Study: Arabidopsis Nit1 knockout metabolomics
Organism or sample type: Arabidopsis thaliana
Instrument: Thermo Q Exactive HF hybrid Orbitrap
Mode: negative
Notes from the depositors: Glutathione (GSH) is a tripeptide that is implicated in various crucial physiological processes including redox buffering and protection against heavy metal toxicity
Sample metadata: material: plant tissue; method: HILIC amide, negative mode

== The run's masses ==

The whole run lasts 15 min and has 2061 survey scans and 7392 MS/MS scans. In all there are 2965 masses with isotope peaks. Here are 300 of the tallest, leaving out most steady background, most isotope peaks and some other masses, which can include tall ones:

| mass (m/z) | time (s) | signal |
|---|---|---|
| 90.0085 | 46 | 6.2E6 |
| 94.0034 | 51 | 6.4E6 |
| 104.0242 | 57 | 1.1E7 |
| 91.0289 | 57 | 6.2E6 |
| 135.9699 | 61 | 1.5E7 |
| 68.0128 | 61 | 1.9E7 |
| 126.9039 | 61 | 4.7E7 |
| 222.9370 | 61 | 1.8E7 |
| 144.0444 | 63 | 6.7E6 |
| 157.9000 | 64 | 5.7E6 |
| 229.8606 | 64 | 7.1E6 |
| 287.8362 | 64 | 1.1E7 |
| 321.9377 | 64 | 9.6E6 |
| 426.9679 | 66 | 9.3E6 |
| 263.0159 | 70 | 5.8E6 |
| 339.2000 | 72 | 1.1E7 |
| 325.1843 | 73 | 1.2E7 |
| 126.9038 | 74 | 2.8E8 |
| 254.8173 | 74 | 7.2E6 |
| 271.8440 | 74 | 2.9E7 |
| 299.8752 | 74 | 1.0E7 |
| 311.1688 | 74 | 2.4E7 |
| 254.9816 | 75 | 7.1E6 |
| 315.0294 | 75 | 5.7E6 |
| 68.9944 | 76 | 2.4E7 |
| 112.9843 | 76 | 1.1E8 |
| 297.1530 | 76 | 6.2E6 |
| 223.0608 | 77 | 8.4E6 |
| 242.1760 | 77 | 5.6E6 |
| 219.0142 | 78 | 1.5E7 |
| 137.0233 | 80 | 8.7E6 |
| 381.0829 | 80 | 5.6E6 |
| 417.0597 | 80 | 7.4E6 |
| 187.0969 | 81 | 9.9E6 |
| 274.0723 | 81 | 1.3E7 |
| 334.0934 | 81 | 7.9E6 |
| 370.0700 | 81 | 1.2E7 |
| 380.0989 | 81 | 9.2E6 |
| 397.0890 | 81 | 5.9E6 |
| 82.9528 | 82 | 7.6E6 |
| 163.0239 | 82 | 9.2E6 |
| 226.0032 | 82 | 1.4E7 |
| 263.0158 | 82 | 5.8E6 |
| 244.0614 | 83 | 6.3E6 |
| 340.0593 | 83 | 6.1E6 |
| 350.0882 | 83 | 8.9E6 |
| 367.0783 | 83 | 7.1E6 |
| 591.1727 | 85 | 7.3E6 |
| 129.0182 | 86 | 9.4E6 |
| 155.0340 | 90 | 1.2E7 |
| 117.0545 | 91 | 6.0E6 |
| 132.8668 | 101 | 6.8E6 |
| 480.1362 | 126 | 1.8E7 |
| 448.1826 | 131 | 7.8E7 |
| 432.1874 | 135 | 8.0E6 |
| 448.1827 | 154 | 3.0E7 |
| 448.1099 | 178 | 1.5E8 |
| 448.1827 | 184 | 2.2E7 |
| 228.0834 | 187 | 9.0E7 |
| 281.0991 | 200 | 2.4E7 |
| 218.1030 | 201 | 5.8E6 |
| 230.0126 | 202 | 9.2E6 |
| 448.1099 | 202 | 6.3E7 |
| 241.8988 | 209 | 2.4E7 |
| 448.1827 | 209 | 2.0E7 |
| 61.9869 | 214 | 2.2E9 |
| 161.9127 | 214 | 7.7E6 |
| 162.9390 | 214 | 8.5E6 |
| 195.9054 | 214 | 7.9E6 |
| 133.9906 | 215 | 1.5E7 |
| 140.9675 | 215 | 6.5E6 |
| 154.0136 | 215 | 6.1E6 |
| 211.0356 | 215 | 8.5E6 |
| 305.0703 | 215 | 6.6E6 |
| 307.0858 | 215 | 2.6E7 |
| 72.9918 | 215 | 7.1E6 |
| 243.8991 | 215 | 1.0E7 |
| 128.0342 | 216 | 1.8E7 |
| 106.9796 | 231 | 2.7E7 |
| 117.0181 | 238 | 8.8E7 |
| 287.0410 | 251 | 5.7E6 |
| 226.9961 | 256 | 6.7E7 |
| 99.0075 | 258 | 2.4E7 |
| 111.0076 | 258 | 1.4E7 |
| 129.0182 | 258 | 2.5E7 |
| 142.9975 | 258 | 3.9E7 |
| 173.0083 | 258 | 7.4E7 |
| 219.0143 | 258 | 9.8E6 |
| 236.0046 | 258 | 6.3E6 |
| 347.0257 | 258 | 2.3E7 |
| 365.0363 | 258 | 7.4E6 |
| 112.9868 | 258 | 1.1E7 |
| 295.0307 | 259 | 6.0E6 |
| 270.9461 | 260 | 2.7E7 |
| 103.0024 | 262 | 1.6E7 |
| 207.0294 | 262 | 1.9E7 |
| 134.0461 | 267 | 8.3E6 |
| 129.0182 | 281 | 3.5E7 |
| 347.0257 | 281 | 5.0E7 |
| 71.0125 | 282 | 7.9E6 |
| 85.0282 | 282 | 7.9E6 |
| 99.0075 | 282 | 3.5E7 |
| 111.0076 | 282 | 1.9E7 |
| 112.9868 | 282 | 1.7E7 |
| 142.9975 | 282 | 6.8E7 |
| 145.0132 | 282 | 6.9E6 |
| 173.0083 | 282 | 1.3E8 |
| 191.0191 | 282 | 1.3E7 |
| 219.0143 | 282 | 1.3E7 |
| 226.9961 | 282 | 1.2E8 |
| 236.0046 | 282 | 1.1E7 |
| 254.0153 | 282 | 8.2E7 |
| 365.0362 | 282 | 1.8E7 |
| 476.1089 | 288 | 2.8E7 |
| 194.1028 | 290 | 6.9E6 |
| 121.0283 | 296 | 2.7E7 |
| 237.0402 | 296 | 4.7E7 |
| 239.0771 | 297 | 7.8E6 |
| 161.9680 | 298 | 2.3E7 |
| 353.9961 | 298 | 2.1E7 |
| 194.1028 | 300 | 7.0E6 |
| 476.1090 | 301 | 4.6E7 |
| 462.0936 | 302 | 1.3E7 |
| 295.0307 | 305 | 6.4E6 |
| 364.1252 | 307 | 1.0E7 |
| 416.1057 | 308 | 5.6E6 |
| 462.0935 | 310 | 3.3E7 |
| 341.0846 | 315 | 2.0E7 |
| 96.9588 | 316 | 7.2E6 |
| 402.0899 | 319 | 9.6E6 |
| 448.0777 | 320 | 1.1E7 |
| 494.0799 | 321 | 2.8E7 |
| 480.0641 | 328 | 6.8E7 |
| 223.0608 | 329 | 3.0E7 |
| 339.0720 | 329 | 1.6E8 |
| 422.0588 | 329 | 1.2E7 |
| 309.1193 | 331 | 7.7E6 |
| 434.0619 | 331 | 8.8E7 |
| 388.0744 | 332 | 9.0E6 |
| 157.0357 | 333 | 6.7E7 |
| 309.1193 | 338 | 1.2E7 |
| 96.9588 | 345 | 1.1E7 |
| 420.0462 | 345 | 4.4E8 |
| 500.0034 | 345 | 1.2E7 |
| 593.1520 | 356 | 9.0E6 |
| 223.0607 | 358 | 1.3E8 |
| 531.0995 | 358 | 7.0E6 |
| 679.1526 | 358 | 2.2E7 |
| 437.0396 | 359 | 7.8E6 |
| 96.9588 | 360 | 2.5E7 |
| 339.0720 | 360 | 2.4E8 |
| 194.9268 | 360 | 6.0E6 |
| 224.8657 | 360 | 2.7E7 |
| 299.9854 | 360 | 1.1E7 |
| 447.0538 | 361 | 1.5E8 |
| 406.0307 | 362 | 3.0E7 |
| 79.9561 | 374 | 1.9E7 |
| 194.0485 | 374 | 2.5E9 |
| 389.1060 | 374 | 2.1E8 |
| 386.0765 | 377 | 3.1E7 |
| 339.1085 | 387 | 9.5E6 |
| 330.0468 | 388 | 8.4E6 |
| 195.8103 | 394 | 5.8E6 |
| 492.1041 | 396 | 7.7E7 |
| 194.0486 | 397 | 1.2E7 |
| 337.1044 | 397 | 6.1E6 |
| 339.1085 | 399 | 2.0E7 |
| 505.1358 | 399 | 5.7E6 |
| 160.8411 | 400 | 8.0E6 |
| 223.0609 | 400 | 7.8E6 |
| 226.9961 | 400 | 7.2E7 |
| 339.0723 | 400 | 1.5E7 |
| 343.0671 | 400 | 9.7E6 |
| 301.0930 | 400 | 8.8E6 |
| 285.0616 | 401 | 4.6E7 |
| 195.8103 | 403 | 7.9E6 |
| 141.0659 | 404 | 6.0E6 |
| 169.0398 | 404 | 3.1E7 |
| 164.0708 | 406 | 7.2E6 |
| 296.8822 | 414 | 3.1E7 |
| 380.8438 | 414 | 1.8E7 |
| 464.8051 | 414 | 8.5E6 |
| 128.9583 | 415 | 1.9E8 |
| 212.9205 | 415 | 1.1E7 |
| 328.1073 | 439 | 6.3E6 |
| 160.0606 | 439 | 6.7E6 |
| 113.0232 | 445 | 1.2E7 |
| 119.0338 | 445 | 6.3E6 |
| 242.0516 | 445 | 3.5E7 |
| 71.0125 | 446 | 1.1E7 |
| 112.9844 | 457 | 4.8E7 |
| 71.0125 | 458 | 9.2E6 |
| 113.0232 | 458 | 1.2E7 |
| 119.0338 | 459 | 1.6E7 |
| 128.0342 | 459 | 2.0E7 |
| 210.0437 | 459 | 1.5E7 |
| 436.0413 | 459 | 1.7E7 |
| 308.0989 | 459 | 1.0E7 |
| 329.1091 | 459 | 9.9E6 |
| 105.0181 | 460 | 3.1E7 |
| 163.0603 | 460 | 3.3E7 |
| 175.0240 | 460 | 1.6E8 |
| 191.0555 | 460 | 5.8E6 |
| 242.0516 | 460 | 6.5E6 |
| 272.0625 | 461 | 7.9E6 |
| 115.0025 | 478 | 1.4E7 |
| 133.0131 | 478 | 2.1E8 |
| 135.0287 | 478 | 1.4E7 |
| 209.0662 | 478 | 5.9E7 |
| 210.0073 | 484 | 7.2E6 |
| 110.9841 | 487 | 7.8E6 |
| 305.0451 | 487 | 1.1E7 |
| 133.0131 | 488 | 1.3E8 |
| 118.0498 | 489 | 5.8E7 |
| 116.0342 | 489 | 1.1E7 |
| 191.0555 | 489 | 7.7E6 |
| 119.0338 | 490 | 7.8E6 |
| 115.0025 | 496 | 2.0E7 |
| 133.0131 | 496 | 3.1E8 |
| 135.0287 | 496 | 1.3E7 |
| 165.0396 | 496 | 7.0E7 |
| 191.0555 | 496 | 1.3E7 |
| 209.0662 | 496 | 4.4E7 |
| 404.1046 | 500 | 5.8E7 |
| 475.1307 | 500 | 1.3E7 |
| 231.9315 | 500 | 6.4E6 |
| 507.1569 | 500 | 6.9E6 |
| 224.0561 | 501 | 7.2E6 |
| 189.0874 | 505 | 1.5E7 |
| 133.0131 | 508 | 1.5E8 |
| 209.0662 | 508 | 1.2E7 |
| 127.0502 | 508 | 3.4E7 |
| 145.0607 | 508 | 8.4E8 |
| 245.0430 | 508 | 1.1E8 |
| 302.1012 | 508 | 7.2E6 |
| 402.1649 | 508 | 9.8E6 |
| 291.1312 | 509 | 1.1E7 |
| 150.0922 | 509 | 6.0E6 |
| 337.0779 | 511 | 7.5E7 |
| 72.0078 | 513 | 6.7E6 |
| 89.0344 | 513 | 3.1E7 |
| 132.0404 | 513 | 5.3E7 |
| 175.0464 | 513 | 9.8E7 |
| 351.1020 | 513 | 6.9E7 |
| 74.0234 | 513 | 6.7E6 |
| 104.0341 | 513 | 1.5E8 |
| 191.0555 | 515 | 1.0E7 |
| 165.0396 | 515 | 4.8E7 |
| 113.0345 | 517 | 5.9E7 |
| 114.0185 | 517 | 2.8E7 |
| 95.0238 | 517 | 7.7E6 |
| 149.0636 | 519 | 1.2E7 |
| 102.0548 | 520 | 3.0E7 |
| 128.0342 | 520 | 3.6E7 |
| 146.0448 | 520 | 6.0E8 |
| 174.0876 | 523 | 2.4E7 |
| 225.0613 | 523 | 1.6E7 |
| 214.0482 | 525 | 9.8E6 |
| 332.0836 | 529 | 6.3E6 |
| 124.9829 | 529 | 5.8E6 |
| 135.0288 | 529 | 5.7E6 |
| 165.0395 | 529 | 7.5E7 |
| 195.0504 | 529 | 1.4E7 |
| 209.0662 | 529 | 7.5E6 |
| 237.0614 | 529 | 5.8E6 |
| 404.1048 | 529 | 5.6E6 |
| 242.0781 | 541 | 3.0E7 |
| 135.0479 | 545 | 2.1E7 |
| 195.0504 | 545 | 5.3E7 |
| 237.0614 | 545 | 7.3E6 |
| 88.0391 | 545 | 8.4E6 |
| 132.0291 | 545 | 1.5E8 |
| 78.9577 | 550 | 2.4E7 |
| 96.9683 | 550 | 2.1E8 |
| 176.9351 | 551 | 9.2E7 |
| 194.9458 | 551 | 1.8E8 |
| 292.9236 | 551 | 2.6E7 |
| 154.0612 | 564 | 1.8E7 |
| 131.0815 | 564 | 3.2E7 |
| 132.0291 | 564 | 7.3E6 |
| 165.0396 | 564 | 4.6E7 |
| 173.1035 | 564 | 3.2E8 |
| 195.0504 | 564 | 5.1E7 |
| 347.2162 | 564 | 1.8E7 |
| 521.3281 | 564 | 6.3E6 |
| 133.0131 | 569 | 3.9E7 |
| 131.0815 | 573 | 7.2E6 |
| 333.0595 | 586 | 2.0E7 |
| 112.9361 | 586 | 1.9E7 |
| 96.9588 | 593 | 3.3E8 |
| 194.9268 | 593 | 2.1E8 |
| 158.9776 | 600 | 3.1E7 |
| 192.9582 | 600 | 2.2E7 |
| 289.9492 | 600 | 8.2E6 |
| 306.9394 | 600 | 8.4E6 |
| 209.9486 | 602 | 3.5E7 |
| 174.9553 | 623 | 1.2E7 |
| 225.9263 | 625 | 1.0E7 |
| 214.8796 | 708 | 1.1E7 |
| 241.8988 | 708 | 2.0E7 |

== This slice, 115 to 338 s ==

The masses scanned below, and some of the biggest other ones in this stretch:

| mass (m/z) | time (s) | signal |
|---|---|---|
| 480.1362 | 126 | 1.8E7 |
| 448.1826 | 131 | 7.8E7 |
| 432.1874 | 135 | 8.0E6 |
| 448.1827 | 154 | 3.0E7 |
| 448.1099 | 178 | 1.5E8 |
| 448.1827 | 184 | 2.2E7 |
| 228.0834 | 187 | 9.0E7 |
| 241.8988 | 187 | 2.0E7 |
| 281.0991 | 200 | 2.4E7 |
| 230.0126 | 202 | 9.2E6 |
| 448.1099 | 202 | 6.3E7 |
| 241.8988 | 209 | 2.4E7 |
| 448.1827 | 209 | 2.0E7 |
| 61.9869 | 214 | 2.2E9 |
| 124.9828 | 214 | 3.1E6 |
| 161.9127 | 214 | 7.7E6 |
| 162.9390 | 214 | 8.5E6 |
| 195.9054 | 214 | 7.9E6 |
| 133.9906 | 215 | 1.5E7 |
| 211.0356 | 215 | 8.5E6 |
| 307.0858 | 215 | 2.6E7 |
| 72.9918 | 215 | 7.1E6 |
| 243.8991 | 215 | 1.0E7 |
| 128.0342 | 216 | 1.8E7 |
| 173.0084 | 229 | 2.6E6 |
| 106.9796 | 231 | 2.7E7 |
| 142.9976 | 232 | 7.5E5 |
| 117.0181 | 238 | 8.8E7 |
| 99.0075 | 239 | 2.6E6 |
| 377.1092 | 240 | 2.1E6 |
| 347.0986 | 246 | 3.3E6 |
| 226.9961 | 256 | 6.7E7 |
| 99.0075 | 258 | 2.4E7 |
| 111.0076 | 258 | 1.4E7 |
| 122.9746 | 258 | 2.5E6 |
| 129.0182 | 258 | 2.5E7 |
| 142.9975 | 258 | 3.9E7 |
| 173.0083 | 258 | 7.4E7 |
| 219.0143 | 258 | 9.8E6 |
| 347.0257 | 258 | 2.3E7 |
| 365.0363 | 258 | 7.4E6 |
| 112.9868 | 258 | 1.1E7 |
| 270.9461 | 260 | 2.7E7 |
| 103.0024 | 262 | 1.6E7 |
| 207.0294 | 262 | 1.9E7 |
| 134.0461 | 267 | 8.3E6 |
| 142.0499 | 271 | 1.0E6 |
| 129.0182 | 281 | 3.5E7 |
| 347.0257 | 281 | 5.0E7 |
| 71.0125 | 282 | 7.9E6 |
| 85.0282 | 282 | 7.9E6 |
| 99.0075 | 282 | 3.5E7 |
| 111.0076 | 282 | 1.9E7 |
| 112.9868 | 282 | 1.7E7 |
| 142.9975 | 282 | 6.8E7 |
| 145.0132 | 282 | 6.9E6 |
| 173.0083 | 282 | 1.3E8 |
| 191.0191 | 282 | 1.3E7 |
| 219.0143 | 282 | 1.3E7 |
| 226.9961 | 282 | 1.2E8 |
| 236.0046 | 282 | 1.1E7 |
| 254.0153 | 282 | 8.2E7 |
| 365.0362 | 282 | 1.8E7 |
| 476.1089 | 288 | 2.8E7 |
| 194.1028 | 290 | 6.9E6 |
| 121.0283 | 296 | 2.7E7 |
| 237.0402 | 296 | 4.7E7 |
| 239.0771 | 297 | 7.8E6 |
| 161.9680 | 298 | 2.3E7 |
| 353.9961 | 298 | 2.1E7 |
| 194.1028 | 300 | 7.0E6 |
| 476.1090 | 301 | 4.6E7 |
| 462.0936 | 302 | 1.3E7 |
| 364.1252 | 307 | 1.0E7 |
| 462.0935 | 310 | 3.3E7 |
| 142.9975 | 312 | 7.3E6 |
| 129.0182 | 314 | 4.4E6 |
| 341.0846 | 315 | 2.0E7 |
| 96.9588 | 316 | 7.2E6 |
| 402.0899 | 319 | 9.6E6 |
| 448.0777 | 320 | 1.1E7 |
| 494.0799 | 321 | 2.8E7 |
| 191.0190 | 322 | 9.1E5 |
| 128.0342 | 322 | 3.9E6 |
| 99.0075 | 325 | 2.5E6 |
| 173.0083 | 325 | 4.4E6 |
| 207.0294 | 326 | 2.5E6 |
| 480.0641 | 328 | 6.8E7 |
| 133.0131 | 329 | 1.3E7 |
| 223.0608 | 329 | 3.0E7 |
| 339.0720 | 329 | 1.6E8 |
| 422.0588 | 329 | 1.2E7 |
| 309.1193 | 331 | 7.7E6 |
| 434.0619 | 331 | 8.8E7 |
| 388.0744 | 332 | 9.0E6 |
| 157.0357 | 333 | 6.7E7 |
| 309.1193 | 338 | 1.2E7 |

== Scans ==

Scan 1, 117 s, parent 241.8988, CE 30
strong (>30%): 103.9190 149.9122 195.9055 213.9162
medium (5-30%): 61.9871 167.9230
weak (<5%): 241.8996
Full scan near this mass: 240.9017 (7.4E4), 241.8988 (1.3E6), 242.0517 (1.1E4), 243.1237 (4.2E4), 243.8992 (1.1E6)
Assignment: Reads as inorganic or metal-containing ion.

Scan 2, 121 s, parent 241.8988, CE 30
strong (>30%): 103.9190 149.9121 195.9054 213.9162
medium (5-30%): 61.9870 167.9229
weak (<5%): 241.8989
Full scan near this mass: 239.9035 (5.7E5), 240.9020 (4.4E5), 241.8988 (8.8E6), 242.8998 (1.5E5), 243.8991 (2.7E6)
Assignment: Reads as inorganic or metal-containing ion.

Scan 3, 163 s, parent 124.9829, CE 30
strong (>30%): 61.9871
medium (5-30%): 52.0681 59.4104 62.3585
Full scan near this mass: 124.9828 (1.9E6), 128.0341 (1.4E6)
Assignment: Reads as inorganic or metal-containing ion. This scan alone may not settle the call.

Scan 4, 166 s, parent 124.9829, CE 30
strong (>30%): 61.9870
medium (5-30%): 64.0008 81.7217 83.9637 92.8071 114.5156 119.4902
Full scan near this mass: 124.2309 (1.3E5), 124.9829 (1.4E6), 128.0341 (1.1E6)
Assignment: Reads as inorganic or metal-containing ion. This scan alone may not settle the call.

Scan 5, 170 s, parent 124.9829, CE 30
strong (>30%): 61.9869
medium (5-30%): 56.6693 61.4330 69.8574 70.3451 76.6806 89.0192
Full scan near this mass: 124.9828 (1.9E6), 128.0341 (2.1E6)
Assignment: Reads as inorganic or metal-containing ion. This scan alone may not settle the call.

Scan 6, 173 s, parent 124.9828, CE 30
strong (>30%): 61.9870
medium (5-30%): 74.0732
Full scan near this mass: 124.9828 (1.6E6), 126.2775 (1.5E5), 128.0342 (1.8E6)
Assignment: Reads as inorganic or metal-containing ion. This scan alone may not settle the call.

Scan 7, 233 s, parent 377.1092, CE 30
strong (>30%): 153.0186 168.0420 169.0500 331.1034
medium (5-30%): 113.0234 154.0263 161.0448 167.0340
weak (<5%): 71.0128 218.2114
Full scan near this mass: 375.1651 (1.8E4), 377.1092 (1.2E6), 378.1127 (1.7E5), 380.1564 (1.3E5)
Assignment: Composition C15H21O11-; not identified further. Class: Organooxygen compounds.
Peaks: m/z 113.0234 C5H5O3- | m/z 153.0186 C7H5O4- | m/z 161.0448 C6H9O5- | m/z 167.0340 C8H7O4- | m/z 169.0500 C8H9O4-

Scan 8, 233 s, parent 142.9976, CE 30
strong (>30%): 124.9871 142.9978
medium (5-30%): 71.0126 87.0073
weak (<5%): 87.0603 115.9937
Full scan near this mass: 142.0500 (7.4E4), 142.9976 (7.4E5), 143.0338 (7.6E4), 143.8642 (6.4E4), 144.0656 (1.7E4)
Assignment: Composition C5H3O5-; not identified further.
Peaks: m/z 71.0126 C3H3O2- | m/z 87.0073 C3H3O3- | m/z 142.9978 C5H3O5- precursor

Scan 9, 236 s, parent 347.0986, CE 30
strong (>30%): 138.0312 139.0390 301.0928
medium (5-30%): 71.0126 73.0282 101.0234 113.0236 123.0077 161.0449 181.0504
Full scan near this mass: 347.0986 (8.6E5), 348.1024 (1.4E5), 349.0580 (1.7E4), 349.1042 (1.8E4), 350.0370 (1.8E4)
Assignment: Composition C14H19O10-; not identified further. Class: Organooxygen compounds.
Peaks: m/z 71.0126 C3H3O2- | m/z 73.0282 C3H5O2- | m/z 101.0234 C4H5O3- | m/z 113.0236 C5H5O3- | m/z 139.0390 C7H7O3- | m/z 161.0449 C6H9O5- | m/z 181.0504 C9H9O4-

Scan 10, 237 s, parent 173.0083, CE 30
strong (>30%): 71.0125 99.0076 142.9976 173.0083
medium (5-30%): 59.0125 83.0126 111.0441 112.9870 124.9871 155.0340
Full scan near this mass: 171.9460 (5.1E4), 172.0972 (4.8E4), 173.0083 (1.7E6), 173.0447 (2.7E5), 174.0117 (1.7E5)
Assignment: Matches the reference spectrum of Dehydroascorbic acid. Formula C6H6O6, ion [M-H]-, structure O=C1C(=O)OC(C(O)CO)C1=O. Belongs to Organoheterocyclic compounds / Lactones.
Peaks: m/z 59.0125 C2H3O2- acetate or sugar cross-ring ion | m/z 71.0125 C3H3O2- | m/z 83.0126 C4H3O2- | m/z 99.0076 C4H3O3- | m/z 112.9870 C4HO4- (piece *C1OC(=O)C(=O)C1=O) | m/z 142.9976 C5H3O5- | m/z 173.0083 C6H5O6- precursor

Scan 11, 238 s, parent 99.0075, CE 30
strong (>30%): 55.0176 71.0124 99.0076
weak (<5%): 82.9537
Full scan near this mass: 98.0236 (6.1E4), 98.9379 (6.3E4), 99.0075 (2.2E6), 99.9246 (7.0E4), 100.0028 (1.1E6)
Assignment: Composition C4H3O3-; not identified further.
Peaks: m/z 55.0176 C3H3O- | m/z 71.0124 C3H3O2- | m/z 99.0076 C4H3O3- precursor

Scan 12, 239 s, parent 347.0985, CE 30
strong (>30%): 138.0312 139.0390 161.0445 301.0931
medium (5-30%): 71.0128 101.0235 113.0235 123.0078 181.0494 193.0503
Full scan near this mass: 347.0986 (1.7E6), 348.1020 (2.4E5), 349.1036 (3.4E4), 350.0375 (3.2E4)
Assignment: Composition C14H19O10-; not identified further. Class: Organooxygen compounds.
Peaks: m/z 71.0128 C3H3O2- | m/z 101.0235 C4H5O3- | m/z 113.0235 C5H5O3- | m/z 139.0390 C7H7O3- | m/z 161.0445 C6H9O5- | m/z 181.0494 C9H9O4- | m/z 193.0503 C10H9O4-

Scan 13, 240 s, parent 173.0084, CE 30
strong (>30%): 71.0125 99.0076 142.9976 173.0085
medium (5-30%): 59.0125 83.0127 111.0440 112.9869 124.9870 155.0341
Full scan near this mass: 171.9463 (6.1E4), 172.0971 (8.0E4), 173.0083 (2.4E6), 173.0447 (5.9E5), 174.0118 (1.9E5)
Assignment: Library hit: Dehydroascorbic acid; C6H6O6; [M-H]-; O=C1OC(C(O)CO)C(=O)C1=O. Compound class: Organoheterocyclic compounds / Lactones.
Peaks: m/z 59.0125 C2H3O2- acetate or sugar cross-ring ion | m/z 71.0125 C3H3O2- | m/z 83.0127 C4H3O2- | m/z 99.0076 C4H3O3- | m/z 112.9869 C4HO4- (piece *C1OC(=O)C(=O)C1=O) | m/z 142.9976 C5H3O5- | m/z 173.0085 C6H5O6- precursor

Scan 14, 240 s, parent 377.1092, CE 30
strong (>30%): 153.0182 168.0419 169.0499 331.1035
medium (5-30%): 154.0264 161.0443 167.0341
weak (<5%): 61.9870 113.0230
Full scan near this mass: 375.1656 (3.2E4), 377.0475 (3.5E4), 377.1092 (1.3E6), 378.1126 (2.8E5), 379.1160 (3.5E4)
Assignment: Composition C15H21O11-; not identified further. Class: Organooxygen compounds.
Peaks: m/z 113.0230 C5H5O3- | m/z 153.0182 C7H5O4- | m/z 161.0443 C6H9O5- | m/z 167.0341 C8H7O4- | m/z 169.0499 C8H9O4-

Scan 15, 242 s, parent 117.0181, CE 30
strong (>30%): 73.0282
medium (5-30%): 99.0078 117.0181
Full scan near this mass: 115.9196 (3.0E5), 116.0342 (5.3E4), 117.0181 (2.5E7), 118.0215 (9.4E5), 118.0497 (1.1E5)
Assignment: Composition C4H5O4-; not identified further.
Peaks: m/z 73.0282 C3H5O2- | m/z 99.0078 C4H3O3- | m/z 117.0181 C4H5O4- precursor

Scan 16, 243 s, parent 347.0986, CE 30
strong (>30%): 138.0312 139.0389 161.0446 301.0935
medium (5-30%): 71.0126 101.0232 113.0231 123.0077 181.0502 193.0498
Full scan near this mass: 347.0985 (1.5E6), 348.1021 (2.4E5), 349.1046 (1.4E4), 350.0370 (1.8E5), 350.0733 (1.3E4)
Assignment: Composition C14H19O10-; not identified further. Class: Organooxygen compounds.
Peaks: m/z 71.0126 C3H3O2- | m/z 101.0232 C4H5O3- | m/z 113.0231 C5H5O3- | m/z 139.0389 C7H7O3- | m/z 161.0446 C6H9O5- | m/z 181.0502 C9H9O4- | m/z 193.0498 C10H9O4-

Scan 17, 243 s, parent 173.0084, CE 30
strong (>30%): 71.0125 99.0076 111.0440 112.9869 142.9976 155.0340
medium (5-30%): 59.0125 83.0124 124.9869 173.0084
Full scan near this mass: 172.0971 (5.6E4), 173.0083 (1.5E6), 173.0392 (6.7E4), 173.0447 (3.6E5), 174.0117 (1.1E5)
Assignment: C6H6O6, [M-H]-: Dehydroascorbic acid or an isomer (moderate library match). O=C1OC(C(O)CO)C(=O)C1=O. Class: Lactones.
Peaks: m/z 59.0125 C2H3O2- | m/z 71.0125 C3H3O2- | m/z 83.0124 C4H3O2- | m/z 99.0076 C4H3O3- | m/z 112.9869 C4HO4- | m/z 142.9976 C5H3O5- | m/z 173.0084 C6H5O6- precursor

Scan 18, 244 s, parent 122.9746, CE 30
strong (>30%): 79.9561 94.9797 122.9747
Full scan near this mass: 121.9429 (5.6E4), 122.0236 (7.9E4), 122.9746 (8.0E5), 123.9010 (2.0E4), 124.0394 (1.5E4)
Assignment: Ion C2H3O4S-, likely [M-H]- of C2H4O4S; structure open. Class: Organic sulfonic acids and derivatives.
Possible structures for C2H4O4S [M-H]- (probability): Sulfoacetaldehyde, O=CCS(=O)(=O)O 0.39 | oxirane-2-sulfonic acid, O=S(=O)(O)C1CO1 0.04 | something else 0.57
Peaks: m/z 94.9797 CH3O3S- | m/z 122.9747 C2H3O4S- precursor

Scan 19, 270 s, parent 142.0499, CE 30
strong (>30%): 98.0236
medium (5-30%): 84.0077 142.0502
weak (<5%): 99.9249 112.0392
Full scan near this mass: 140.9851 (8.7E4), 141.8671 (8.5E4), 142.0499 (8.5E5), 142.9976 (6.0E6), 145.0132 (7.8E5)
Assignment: Best ion formula, uncertain: C6H8NO3-.
Peaks: m/z 84.0077 C3H2NO2- | m/z 98.0236 C4H4NO2- | m/z 112.0392 C5H6NO2- | m/z 142.0502 C6H8NO3- precursor

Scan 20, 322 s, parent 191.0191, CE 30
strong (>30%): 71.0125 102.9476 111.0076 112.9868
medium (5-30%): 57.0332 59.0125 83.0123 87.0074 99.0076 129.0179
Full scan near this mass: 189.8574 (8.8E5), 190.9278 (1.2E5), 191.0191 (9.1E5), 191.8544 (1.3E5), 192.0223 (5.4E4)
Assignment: Composition C6H7O7-; not identified further.
Peaks: m/z 57.0332 C3H5O- | m/z 59.0125 C2H3O2- | m/z 71.0125 C3H3O2- | m/z 83.0123 C4H3O2- | m/z 87.0074 C3H3O3- | m/z 99.0076 C4H3O3- | m/z 111.0076 C5H3O3- | m/z 112.9868 C4HO4- | m/z 129.0179 C5H5O4-

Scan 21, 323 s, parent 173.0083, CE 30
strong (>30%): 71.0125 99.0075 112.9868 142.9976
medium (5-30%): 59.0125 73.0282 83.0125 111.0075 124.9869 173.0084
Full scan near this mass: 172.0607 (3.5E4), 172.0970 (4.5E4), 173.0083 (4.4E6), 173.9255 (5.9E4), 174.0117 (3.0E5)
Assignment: Putatively Dehydroascorbic acid (C6H6O6, [M-H]-): O=C1OC(C(O)CO)C(=O)C1=O. Belongs to Organoheterocyclic compounds > Lactones.
Peaks: m/z 59.0125 C2H3O2- acetate or sugar cross-ring ion | m/z 71.0125 C3H3O2- | m/z 73.0282 C3H5O2- | m/z 83.0125 C4H3O2- | m/z 99.0075 C4H3O3- | m/z 111.0075 C5H3O3- | m/z 112.9868 C4HO4- (piece *C1OC(=O)C(=O)C1=O) | m/z 142.9976 C5H3O5- | m/z 173.0084 C6H5O6- precursor

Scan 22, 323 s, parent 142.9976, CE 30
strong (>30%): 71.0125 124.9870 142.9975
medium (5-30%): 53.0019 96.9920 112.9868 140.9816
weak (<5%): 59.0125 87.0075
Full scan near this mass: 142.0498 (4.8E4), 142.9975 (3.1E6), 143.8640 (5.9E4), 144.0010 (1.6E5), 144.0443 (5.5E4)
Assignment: Composition C5H3O5-; not identified further.
Peaks: m/z 53.0019 C3HO- | m/z 59.0125 C2H3O2- | m/z 71.0125 C3H3O2- | m/z 87.0075 C3H3O3- | m/z 96.9920 C4HO3- | m/z 112.9868 C4HO4- | m/z 142.9975 C5H3O5- precursor

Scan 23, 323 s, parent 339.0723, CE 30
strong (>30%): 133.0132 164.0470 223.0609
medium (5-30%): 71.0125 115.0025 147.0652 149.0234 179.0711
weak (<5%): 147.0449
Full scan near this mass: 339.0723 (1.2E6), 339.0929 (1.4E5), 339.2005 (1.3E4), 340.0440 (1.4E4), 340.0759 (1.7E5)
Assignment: Tentative: Sinapoyl malate (C15H16O9, [M-H]-), COc1cc(C=CC(=O)OC(CC(=O)O)C(=O)O)cc(OC)c1O, or a close isomer. Compound class: Phenylpropanoids and polyketides > Cinnamic acids and derivatives.
Peaks: m/z 71.0125 C3H3O2- | m/z 115.0025 C4H3O4- | m/z 133.0132 C4H5O5- | m/z 147.0449 C9H7O2- | m/z 149.0234 C8H5O3- | m/z 179.0711 C10H11O3- | m/z 223.0609 C11H11O5-

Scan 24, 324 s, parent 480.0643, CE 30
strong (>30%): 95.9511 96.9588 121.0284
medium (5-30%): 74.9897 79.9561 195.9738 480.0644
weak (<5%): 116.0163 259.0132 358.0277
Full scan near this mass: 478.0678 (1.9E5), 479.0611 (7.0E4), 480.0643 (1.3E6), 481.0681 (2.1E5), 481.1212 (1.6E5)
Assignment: C17H23NO11S2, seen as [M-H]-. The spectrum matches Glucomalcomiin, O=C(OCCCC(=NOS(=O)(=O)O)SC1OC(CO)C(O)C(O)C1O)c1ccccc1 (MSI level 2). (Organooxygen compounds).
Peaks: m/z 74.9897 C2H3OS- | m/z 96.9588 HO4S- hydrogen sulfate | m/z 116.0163 C4H6NOS- | m/z 121.0284 C7H5O2- (piece *OC(=O)c1ccccc1) | m/z 195.9738 C4H6NO4S2- | m/z 480.0644 C17H22NO11S2- precursor

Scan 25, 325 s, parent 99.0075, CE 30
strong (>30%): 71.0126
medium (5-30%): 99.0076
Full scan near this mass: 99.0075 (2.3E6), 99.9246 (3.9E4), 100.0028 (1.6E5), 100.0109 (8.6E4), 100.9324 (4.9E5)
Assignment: Composition C4H3O3-; not identified further.
Peaks: m/z 71.0126 C3H3O2- | m/z 99.0076 C4H3O3- precursor

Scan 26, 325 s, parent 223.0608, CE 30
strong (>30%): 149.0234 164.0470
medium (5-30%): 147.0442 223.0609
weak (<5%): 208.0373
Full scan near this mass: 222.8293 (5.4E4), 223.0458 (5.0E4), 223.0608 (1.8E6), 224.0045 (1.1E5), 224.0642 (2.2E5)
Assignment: Appears at about the same time as scan 23, which has this ion among its fragments, so it may be a piece formed before the scan. From this scan alone: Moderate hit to Sinapic acid, COc1cc(C=CC(=O)O)cc(OC)c1O; C11H12O5 as [M-H]-. The formula is firmer than the structure. Compound class: Phenylpropanoids and polyketides / Cinnamic acids and derivatives.
Peaks: m/z 149.0234 C8H5O3- | m/z 223.0609 C11H11O5- precursor

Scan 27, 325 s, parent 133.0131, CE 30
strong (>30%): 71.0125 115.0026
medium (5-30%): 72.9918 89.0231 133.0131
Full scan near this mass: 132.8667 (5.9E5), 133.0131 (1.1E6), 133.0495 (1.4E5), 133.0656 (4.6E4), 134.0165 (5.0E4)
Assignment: Composition C4H5O5-; not identified further.
Peaks: m/z 71.0125 C3H3O2- | m/z 72.9918 C2HO3- | m/z 89.0231 C3H5O3- | m/z 115.0026 C4H3O4- | m/z 133.0131 C4H5O5- precursor

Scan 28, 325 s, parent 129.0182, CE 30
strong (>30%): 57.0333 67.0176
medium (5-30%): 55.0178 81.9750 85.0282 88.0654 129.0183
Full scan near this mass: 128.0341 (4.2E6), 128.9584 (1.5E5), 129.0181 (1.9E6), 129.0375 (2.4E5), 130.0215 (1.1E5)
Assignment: Composition C5H5O4-; not identified further.
Peaks: m/z 55.0178 C3H3O- | m/z 57.0333 C3H5O- | m/z 67.0176 C4H3O- | m/z 85.0282 C4H5O2- | m/z 129.0183 C5H5O4- precursor

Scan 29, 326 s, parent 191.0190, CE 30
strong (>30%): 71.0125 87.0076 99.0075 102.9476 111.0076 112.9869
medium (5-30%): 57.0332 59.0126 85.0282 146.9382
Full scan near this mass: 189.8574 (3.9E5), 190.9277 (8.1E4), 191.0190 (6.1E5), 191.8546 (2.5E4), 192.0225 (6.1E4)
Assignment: Composition C6H7O7-; not identified further.
Peaks: m/z 57.0332 C3H5O- | m/z 59.0126 C2H3O2- | m/z 71.0125 C3H3O2- | m/z 85.0282 C4H5O2- | m/z 87.0076 C3H3O3- | m/z 99.0075 C4H3O3- | m/z 111.0076 C5H3O3- | m/z 112.9869 C4HO4-

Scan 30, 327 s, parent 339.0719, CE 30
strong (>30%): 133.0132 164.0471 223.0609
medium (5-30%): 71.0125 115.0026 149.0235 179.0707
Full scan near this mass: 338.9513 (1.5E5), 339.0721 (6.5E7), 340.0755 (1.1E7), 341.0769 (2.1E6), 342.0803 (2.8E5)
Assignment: C15H16O9, [M-H]-: Sinapoyl malate or an isomer (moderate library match). COc1cc(C=CC(=O)OC(CC(=O)O)C(=O)O)cc(OC)c1O. Compound class: Cinnamic acids and derivatives.
Peaks: m/z 71.0125 C3H3O2- | m/z 115.0026 C4H3O4- | m/z 133.0132 C4H5O5- | m/z 149.0235 C8H5O3- | m/z 179.0707 C10H11O3- | m/z 223.0609 C11H11O5-

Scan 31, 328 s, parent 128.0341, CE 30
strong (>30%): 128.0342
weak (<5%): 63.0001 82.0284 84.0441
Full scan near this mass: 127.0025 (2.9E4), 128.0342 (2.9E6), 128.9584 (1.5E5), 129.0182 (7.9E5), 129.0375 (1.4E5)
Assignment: Composition C5H6NO3-; not identified further.
Peaks: m/z 82.0284 C4H4NO- | m/z 84.0441 C4H6NO- | m/z 128.0342 C5H6NO3- precursor

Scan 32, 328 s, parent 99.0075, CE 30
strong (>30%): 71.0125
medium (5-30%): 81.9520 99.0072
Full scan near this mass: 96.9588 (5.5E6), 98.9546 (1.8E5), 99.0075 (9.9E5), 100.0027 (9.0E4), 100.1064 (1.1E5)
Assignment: Composition C4H3O3-; not identified further.
Peaks: m/z 71.0125 C3H3O2- | m/z 99.0072 C4H3O3- precursor

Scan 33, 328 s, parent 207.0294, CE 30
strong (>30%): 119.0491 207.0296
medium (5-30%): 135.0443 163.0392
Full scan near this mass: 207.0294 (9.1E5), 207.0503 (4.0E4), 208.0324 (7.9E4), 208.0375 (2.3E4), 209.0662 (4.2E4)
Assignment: Ion C10H7O5-, likely [M-H]- of C10H8O5; structure open.
Peaks: m/z 119.0491 C8H7O- | m/z 135.0443 C8H7O2- | m/z 163.0392 C9H7O3- | m/z 207.0296 C10H7O5- precursor

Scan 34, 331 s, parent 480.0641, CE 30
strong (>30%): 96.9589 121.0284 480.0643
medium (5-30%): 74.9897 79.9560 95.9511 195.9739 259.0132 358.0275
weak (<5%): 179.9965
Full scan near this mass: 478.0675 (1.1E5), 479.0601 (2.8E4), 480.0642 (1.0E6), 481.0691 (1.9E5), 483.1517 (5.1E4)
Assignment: Level 2: Glucomalcomiin | C17H23NO11S2 | [M-H]- | O=C(OCCCC(=NOS(=O)(=O)O)SC1OC(CO)C(O)C(O)C1O)c1ccccc1. Class: Organooxygen compounds.
Peaks: m/z 74.9897 C2H3OS- | m/z 96.9589 HO4S- hydrogen sulfate | m/z 121.0284 C7H5O2- (piece *OC(=O)c1ccccc1) | m/z 179.9965 C4H6NO5S- | m/z 195.9739 C4H6NO4S2- | m/z 480.0643 C17H22NO11S2- precursor

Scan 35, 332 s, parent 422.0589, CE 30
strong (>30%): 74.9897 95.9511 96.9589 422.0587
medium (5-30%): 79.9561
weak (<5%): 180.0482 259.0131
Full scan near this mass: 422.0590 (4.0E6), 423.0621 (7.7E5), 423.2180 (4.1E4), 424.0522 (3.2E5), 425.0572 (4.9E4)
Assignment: Tentative: Gluconasturtiin (C15H21NO9S2, [M-H]-), S(C(CCc1ccccc1)=NOS(=O)(=O)O)C1OC(CO)C(O)C(O)C1O, or a close isomer. (Organooxygen compounds).
Peaks: m/z 96.9589 HO4S- | m/z 422.0587 C15H20NO9S2- precursor

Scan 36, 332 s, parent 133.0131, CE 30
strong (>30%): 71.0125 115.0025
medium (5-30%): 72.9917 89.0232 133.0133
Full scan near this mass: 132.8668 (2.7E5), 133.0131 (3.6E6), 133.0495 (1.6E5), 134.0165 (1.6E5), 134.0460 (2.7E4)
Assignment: C4H6O5, seen as [M-H]-. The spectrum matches Malic acid, O=C(O)CC(O)C(=O)O (MSI level 2). Class: Hydroxy acids and derivatives.
Peaks: m/z 71.0125 C3H3O2- | m/z 72.9917 C2HO3- | m/z 89.0232 C3H5O3- | m/z 115.0025 C4H3O4- | m/z 133.0133 C4H5O5- precursor

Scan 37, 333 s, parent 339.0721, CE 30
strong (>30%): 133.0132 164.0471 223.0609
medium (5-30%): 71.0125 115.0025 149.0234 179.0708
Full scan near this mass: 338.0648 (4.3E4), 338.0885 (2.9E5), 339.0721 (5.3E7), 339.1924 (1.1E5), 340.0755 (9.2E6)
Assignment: Tentative: Sinapoyl malate (C15H16O9, [M-H]-), COc1cc(C=CC(=O)OC(CC(=O)O)C(=O)O)cc(OC)c1O, or a close isomer. Belongs to Phenylpropanoids and polyketides / Cinnamic acids and derivatives.
Peaks: m/z 71.0125 C3H3O2- | m/z 115.0025 C4H3O4- | m/z 133.0132 C4H5O5- | m/z 149.0234 C8H5O3- | m/z 179.0708 C10H11O3- | m/z 223.0609 C11H11O5-

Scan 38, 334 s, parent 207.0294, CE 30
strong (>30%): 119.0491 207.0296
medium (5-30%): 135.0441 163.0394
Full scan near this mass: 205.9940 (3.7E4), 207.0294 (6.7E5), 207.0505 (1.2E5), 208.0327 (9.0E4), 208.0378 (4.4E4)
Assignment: Ion C10H7O5-, likely [M-H]- of C10H8O5; structure open.
Peaks: m/z 119.0491 C8H7O- | m/z 135.0441 C8H7O2- | m/z 163.0394 C9H7O3- | m/z 207.0296 C10H7O5- precursor

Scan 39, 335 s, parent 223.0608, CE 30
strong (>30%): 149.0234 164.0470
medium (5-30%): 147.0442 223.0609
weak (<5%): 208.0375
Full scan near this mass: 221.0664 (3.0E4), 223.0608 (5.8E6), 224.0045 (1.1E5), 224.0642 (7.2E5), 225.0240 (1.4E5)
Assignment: Comes out with scan 23, which has this ion among its fragments, so it may be a piece formed before the scan. Going by this scan only: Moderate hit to Sinapic acid, COc1cc(C=CC(=O)O)cc(OC)c1O; C11H12O5 as [M-H]-. The formula is firmer than the structure. (Phenylpropanoids and polyketides / Cinnamic acids and derivatives).
Peaks: m/z 149.0234 C8H5O3- | m/z 223.0609 C11H11O5- precursor

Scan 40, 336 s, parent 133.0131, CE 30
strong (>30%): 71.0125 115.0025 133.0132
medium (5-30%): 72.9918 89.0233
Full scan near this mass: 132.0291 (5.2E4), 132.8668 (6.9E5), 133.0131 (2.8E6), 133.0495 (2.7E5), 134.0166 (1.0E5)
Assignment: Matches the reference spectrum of Malic acid. Formula C4H6O5, ion [M-H]-, structure C(=O)(O)CC(O)C(=O)O. (Organic acids and derivatives > Hydroxy acids and derivatives).
Peaks: m/z 71.0125 C3H3O2- | m/z 72.9918 C2HO3- | m/z 89.0233 C3H5O3- | m/z 115.0025 C4H3O4- | m/z 133.0132 C4H5O5- precursor

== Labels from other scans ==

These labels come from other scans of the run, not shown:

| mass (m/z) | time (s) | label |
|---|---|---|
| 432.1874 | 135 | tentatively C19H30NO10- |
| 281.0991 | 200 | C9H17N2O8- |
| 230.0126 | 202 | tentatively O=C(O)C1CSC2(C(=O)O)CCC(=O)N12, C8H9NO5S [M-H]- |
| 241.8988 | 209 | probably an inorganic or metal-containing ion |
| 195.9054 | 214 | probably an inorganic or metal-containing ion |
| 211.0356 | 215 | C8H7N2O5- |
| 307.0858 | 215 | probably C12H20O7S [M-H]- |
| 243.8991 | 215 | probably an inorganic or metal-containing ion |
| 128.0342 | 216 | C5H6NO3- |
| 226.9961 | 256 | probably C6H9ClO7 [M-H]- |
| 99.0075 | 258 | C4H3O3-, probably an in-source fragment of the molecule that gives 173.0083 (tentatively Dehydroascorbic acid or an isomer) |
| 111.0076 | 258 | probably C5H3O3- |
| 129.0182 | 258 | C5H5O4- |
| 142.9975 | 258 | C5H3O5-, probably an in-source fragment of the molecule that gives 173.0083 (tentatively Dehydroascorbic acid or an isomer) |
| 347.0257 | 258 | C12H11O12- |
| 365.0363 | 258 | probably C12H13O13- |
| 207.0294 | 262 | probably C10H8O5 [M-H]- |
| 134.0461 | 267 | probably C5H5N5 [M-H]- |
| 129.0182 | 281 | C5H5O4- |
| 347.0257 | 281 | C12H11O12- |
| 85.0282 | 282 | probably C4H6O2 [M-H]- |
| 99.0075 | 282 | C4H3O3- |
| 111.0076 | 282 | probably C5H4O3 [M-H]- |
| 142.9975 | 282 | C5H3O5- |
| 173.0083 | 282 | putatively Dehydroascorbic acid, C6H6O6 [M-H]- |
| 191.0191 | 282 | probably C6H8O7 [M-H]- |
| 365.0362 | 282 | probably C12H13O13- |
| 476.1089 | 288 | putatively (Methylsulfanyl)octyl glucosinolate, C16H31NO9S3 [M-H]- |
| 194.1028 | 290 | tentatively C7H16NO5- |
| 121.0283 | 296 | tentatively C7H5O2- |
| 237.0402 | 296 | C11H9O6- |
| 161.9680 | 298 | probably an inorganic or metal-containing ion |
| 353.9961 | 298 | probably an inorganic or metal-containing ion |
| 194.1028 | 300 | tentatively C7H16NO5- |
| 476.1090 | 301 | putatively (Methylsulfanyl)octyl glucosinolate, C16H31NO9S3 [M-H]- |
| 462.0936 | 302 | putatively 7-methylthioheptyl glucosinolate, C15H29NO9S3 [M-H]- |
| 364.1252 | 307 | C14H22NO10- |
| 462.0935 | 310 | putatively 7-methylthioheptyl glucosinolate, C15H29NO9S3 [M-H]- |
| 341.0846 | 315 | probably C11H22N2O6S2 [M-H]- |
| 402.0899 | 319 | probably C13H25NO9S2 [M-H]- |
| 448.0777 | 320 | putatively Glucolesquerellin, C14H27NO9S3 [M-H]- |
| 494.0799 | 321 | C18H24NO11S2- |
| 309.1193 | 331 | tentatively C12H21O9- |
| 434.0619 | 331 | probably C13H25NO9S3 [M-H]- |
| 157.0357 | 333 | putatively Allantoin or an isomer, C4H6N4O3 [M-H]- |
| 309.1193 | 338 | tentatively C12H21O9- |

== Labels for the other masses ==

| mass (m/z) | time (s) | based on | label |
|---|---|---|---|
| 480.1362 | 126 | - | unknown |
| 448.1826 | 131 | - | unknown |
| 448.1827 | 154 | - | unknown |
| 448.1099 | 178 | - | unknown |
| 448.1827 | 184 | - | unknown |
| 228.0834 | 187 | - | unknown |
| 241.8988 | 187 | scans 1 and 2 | probably an inorganic or metal-containing ion |
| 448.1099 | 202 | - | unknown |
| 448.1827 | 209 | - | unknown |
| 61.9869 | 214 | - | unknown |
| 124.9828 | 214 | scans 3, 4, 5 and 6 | probably an inorganic or metal-containing ion |
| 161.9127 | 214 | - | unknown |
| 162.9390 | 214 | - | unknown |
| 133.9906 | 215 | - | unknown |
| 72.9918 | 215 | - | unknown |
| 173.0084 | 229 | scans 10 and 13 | putatively Dehydroascorbic acid, C6H6O6 [M-H]- |
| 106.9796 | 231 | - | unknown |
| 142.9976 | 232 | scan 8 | C5H3O5- |
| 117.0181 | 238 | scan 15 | C4H5O4- |
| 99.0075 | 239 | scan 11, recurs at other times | C4H3O3- (perhaps background, or a peak's tail) |
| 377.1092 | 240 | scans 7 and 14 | C15H21O11- |
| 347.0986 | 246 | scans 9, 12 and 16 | C14H19O10- |
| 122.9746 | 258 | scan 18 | probably C2H4O4S [M-H]- |
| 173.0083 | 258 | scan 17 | tentatively Dehydroascorbic acid or an isomer, C6H6O6 [M-H]- |
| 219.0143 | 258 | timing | probably [M+HCOO]- of the molecule that gives 173.0083 (tentatively Dehydroascorbic acid or an isomer) |
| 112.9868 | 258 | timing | probably an in-source fragment of the molecule that gives 173.0083 (tentatively Dehydroascorbic acid or an isomer) |
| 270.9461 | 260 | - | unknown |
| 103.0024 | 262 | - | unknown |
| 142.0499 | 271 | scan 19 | tentatively C6H8NO3- |
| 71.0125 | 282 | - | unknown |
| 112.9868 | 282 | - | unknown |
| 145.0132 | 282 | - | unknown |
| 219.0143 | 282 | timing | probably [M+HCOO]- of the molecule that gives 173.0083 (putatively Dehydroascorbic acid) |
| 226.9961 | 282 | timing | probably [M+Cl]- of the molecule that gives 191.0191 (C6H8O7) |
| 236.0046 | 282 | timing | probably [M+NO3]- of the molecule that gives 173.0083 (putatively Dehydroascorbic acid) |
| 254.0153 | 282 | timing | probably [M+NO3]- of the molecule that gives 191.0191 (C6H8O7) |
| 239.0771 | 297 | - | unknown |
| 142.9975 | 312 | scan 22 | C5H3O5- |
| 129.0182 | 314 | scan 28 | C5H5O4- |
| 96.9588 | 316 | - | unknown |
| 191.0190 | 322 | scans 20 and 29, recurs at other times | C6H7O7- (perhaps background, or a peak's tail) |
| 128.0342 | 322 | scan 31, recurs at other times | C5H6NO3- (perhaps background, or a peak's tail) |
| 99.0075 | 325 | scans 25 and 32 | C4H3O3- |
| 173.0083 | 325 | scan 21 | putatively Dehydroascorbic acid, C6H6O6 [M-H]- |
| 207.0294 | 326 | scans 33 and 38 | probably C10H8O5 [M-H]- |
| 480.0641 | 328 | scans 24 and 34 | putatively Glucomalcomiin, C17H23NO11S2 [M-H]- |
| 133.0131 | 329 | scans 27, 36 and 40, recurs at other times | putatively Malic acid, C4H6O5 [M-H]- (perhaps background, or a peak's tail) |
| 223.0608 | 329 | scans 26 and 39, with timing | tentatively Sinapic acid or an isomer, C11H12O5 [M-H]-, though it may just be an in-source fragment of the molecule that gives 339.0720 (tentatively Sinapoyl malate or an isomer) |
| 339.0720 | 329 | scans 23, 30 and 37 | tentatively Sinapoyl malate or an isomer, C15H16O9 [M-H]- |
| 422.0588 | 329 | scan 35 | tentatively Gluconasturtiin or an isomer, C15H21NO9S2 [M-H]- |
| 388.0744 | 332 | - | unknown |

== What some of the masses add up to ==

- At 258 s, 5 masses probably come from one molecule, tentatively Dehydroascorbic acid or an isomer (C6H6O6): 173.0083 [M-H]-, 219.0143 [M+HCOO]-, 99.0075 fragment, 112.9868 fragment and 142.9975 fragment.
- At 282 s, 3 masses probably come from one molecule, putatively Dehydroascorbic acid (C6H6O6): 173.0083 [M-H]-, 219.0143 [M+HCOO]- and 236.0046 [M+NO3]-.
- At 282 s, 3 masses probably come from one molecule, C6H8O7: 191.0191 [M-H]-, 226.9961 [M+Cl]- and 254.0153 [M+NO3]-.